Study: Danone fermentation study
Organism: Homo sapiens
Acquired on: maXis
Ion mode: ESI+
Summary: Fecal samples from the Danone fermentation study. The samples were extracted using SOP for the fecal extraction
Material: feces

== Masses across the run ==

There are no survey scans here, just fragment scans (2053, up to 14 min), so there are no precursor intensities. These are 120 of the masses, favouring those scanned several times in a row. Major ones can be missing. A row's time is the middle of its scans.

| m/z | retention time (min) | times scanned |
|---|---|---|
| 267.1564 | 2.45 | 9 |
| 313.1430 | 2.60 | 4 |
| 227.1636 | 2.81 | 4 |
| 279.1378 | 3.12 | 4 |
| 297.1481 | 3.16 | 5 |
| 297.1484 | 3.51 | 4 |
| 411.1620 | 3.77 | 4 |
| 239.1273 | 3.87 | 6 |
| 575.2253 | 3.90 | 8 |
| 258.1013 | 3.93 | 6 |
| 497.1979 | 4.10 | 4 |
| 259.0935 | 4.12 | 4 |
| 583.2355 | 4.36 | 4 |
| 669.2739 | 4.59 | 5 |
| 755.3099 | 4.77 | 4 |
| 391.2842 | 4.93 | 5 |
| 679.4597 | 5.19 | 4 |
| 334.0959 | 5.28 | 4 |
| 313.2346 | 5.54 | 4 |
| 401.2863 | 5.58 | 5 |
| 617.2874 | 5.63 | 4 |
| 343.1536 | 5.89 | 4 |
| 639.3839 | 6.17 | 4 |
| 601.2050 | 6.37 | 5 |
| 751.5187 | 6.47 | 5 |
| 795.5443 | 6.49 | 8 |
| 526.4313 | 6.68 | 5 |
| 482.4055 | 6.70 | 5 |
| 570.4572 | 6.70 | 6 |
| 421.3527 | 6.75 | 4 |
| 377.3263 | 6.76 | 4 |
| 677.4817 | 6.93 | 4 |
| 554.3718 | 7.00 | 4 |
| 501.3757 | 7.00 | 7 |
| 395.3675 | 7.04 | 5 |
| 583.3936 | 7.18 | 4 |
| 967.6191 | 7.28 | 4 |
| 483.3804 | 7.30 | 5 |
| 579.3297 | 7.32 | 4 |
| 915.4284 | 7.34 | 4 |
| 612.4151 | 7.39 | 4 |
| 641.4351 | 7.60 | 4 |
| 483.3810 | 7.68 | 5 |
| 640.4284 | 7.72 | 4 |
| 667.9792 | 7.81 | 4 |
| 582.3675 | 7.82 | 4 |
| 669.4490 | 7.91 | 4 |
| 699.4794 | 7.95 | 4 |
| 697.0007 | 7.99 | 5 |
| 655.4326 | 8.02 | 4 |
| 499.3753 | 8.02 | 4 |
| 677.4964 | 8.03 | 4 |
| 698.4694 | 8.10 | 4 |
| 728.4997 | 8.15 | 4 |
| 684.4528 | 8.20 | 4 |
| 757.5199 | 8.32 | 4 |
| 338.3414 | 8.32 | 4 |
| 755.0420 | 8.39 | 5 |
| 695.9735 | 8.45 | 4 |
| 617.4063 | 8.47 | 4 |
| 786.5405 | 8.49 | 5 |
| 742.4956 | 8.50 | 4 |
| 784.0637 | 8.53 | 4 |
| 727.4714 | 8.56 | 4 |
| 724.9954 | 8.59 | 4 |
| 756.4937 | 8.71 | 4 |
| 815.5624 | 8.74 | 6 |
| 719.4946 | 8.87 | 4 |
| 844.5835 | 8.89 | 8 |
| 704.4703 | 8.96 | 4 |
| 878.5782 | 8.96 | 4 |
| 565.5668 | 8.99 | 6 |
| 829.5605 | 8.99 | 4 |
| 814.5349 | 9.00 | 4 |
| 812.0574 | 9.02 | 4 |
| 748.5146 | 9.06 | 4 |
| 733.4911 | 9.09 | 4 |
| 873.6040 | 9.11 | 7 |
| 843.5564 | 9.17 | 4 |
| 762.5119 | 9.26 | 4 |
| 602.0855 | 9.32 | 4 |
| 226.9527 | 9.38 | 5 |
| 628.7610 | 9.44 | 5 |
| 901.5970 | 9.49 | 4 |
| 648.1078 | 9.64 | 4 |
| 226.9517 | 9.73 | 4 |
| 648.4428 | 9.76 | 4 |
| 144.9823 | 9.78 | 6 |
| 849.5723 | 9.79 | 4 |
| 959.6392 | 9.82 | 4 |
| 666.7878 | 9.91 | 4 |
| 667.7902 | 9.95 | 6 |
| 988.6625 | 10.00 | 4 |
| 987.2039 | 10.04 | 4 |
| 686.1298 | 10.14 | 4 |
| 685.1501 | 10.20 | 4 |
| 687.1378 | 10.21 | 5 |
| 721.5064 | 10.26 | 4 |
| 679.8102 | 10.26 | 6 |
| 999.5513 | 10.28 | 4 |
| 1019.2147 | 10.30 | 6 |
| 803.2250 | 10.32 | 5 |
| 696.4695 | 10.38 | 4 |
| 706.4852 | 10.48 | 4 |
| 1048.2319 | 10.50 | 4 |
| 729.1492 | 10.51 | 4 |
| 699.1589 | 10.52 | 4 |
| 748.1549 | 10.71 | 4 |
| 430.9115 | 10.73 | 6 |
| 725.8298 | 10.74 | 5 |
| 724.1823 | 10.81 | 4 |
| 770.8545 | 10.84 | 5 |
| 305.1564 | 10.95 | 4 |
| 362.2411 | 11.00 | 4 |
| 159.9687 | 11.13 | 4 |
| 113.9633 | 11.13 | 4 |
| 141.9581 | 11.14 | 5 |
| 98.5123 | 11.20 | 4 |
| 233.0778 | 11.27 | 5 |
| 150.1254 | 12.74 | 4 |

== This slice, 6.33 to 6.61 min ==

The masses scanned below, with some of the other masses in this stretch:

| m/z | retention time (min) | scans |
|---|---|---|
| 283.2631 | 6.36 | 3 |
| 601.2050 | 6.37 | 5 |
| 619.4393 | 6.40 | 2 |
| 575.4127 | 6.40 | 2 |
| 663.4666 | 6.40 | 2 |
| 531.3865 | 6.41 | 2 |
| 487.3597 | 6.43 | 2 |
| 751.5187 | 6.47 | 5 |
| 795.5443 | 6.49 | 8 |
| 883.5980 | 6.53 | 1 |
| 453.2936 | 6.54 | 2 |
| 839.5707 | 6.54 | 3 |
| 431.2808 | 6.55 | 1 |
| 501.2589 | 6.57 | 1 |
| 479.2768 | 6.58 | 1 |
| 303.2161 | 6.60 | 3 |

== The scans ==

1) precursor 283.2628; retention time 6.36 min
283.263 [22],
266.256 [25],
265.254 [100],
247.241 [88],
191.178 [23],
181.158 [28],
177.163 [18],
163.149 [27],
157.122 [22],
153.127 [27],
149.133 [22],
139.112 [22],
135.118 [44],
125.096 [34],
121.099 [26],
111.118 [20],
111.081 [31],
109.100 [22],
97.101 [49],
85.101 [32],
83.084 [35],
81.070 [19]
Likely formula C18H34O2 ([M+H]+, ion C18H35O2+). Estimated probability 0.80.
Fragment ions: m/z 283.263 precursor; m/z 247.241 C18H31+ (2 H2O lost); m/z 181.158 C12H21O+; m/z 157.122 C9H17O2+; m/z 153.127 C10H17O+; m/z 149.133 C11H17+; m/z 139.112 C9H15O+; m/z 135.118 C10H15+; m/z 125.096 C8H13O+; m/z 111.118 C8H15+; m/z 111.081 C7H11O+; m/z 109.100 C8H13+; m/z 97.101 C7H13+; m/z 85.101 C6H13+; m/z 81.070 C6H9+

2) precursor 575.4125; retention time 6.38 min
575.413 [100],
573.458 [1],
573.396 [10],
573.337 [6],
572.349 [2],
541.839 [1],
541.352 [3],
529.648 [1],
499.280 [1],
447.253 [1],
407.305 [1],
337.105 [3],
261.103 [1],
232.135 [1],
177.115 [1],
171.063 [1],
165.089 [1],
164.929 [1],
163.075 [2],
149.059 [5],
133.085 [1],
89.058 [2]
The ion is C29H60NaO9+. Another ion of the same compound would help confirm this.

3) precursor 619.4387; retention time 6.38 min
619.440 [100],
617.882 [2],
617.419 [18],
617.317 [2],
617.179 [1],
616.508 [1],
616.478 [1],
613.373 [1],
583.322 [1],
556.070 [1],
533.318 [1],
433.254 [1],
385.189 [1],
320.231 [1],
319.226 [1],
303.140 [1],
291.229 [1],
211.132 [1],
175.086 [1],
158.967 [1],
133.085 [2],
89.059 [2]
The ion is C31H64NaO10+. Another ion of the same compound would help confirm this.

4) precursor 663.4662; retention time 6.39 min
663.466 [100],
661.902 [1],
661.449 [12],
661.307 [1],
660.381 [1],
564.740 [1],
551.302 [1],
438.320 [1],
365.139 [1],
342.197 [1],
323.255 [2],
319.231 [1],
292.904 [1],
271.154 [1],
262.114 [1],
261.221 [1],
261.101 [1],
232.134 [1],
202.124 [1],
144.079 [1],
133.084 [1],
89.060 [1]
Ion formula probably C33H68NaO11+. Another ion of the same compound would help confirm this.

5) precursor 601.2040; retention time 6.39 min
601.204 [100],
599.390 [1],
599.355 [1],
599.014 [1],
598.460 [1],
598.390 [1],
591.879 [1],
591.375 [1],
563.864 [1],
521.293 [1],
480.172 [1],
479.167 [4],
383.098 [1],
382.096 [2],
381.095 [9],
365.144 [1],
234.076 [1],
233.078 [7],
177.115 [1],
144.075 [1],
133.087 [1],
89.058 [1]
Ion formula probably C32H34NaO10+. This scan alone may not settle the call. Estimated probability 0.73.
Fragment ions: m/z 601.204 precursor; m/z 365.144 C15H25O10+; m/z 233.078 C11H14NaO4+

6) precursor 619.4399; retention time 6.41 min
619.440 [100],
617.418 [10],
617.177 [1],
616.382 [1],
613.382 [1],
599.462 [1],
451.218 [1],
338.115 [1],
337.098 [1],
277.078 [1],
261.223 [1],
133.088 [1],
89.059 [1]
Ion formula probably C31H64NaO10+. Another ion of the same compound would help confirm this.

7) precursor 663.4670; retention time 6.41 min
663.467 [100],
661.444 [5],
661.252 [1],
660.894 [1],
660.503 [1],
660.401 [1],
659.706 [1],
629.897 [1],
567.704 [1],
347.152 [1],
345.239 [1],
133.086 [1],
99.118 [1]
Ion formula probably C33H68NaO11+. Another ion of the same compound would help confirm this.

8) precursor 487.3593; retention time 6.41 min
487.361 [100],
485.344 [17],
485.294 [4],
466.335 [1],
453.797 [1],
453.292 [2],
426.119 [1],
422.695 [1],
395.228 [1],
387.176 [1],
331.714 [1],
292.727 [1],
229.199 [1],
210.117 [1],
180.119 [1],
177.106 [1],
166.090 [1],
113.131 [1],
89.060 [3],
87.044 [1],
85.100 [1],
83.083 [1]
Ion formula probably C25H52NaO7+. Another ion of the same compound would help confirm this.

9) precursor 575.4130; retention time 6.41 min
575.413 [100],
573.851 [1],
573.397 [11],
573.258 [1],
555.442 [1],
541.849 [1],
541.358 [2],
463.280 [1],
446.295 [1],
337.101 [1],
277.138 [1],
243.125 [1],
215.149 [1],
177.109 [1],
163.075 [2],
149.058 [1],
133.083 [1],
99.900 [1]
Ion formula probably C29H60NaO9+. Another ion of the same compound would help confirm this.

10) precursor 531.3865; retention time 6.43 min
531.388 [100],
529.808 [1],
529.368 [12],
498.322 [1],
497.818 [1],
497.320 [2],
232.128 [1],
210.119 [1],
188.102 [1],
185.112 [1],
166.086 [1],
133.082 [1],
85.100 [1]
Ion formula probably C27H56NaO8+. Another ion of the same compound would help confirm this.

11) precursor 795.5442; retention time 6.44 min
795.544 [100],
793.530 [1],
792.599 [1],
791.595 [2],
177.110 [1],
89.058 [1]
Ion formula probably C39H80NaO14+. Another ion of the same compound would help confirm this.

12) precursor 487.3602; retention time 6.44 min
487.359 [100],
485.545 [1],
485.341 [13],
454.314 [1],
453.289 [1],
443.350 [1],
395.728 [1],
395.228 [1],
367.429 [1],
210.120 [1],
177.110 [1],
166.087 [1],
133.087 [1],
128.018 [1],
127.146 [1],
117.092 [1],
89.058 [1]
Ion formula probably C25H52NaO7+. Another ion of the same compound would help confirm this.

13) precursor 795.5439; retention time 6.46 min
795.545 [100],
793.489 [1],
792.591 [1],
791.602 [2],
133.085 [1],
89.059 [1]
The ion is C39H80NaO14+. Another ion of the same compound would help confirm this.

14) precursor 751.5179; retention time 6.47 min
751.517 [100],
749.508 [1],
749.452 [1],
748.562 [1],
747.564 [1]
Ion formula probably C37H76NaO13+. Another ion of the same compound would help confirm this.

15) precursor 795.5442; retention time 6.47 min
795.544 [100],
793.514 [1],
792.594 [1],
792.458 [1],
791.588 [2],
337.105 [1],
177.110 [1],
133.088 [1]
Ion formula probably C39H80NaO14+. Another ion of the same compound would help confirm this.

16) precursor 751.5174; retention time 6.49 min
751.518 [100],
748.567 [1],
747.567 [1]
Ion formula probably C37H76NaO13+. Another ion of the same compound would help confirm this.

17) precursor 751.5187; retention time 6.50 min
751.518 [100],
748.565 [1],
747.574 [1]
Ion formula probably C37H76NaO13+. Another ion of the same compound would help confirm this.

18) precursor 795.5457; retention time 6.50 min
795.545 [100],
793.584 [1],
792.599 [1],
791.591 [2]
Ion formula probably C39H80NaO14+. Another ion of the same compound would help confirm this.

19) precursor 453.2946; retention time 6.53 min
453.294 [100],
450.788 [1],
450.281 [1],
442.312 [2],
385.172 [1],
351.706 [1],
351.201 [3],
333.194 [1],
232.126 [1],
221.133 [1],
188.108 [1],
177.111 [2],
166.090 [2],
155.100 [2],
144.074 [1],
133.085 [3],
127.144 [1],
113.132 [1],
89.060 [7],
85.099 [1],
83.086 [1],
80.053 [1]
Fragments with one fitting formula: 113.132 C8H17+, 89.060 C4H9O2+, 83.086 C6H11+.

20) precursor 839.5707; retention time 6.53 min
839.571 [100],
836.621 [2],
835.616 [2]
Ion formula probably C41H84NaO15+. Another ion of the same compound would help confirm this.

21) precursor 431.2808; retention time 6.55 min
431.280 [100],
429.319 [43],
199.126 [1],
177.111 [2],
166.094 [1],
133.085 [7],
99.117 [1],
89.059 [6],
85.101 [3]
Fragments with one fitting formula: 89.059 C4H9O2+, 85.101 C6H13+.

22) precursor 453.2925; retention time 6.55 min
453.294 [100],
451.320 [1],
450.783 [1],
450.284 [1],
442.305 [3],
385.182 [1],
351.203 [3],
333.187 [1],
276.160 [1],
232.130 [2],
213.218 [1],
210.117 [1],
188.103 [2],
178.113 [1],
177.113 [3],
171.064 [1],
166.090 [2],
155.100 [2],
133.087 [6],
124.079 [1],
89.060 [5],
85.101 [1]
Fragments with one fitting formula: 89.060 C4H9O2+, 85.101 C6H13+.

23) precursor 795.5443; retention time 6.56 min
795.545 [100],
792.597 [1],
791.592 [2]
Ion formula probably C39H80NaO14+. Another ion of the same compound would help confirm this.

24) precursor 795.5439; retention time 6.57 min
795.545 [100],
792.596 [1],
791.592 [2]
Ion formula probably C39H80NaO14+. Another ion of the same compound would help confirm this.

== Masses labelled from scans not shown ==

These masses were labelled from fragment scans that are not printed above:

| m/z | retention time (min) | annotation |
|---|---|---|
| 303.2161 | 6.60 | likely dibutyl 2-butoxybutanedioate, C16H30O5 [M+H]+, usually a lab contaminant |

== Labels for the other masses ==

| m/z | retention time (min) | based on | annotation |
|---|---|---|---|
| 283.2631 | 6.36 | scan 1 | probably C18H34O2 [M+H]+ |
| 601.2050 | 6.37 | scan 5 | tentatively C32H34NaO10+ |
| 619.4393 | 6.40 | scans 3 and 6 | probably C31H64NaO10+, in a PEG-type series, so probably a contaminant |
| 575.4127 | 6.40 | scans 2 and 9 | probably C29H60NaO9+, in a PEG-type series, so probably a contaminant |
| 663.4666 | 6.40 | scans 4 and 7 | tentatively C33H68NaO11+, in a PEG-type series, so probably a contaminant |
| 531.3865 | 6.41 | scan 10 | tentatively C27H56NaO8+, in a PEG-type series, so probably a contaminant |
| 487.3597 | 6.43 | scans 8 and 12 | tentatively C25H52NaO7+, in a PEG-type series, so probably a contaminant |
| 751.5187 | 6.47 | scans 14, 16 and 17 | tentatively C37H76NaO13+ |
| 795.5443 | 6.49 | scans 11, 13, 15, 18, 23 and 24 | tentatively C39H80NaO14+ |
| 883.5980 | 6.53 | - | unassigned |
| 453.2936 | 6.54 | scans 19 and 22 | unassigned |
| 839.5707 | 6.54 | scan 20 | tentatively C41H84NaO15+ |
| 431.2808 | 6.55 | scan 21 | unassigned |
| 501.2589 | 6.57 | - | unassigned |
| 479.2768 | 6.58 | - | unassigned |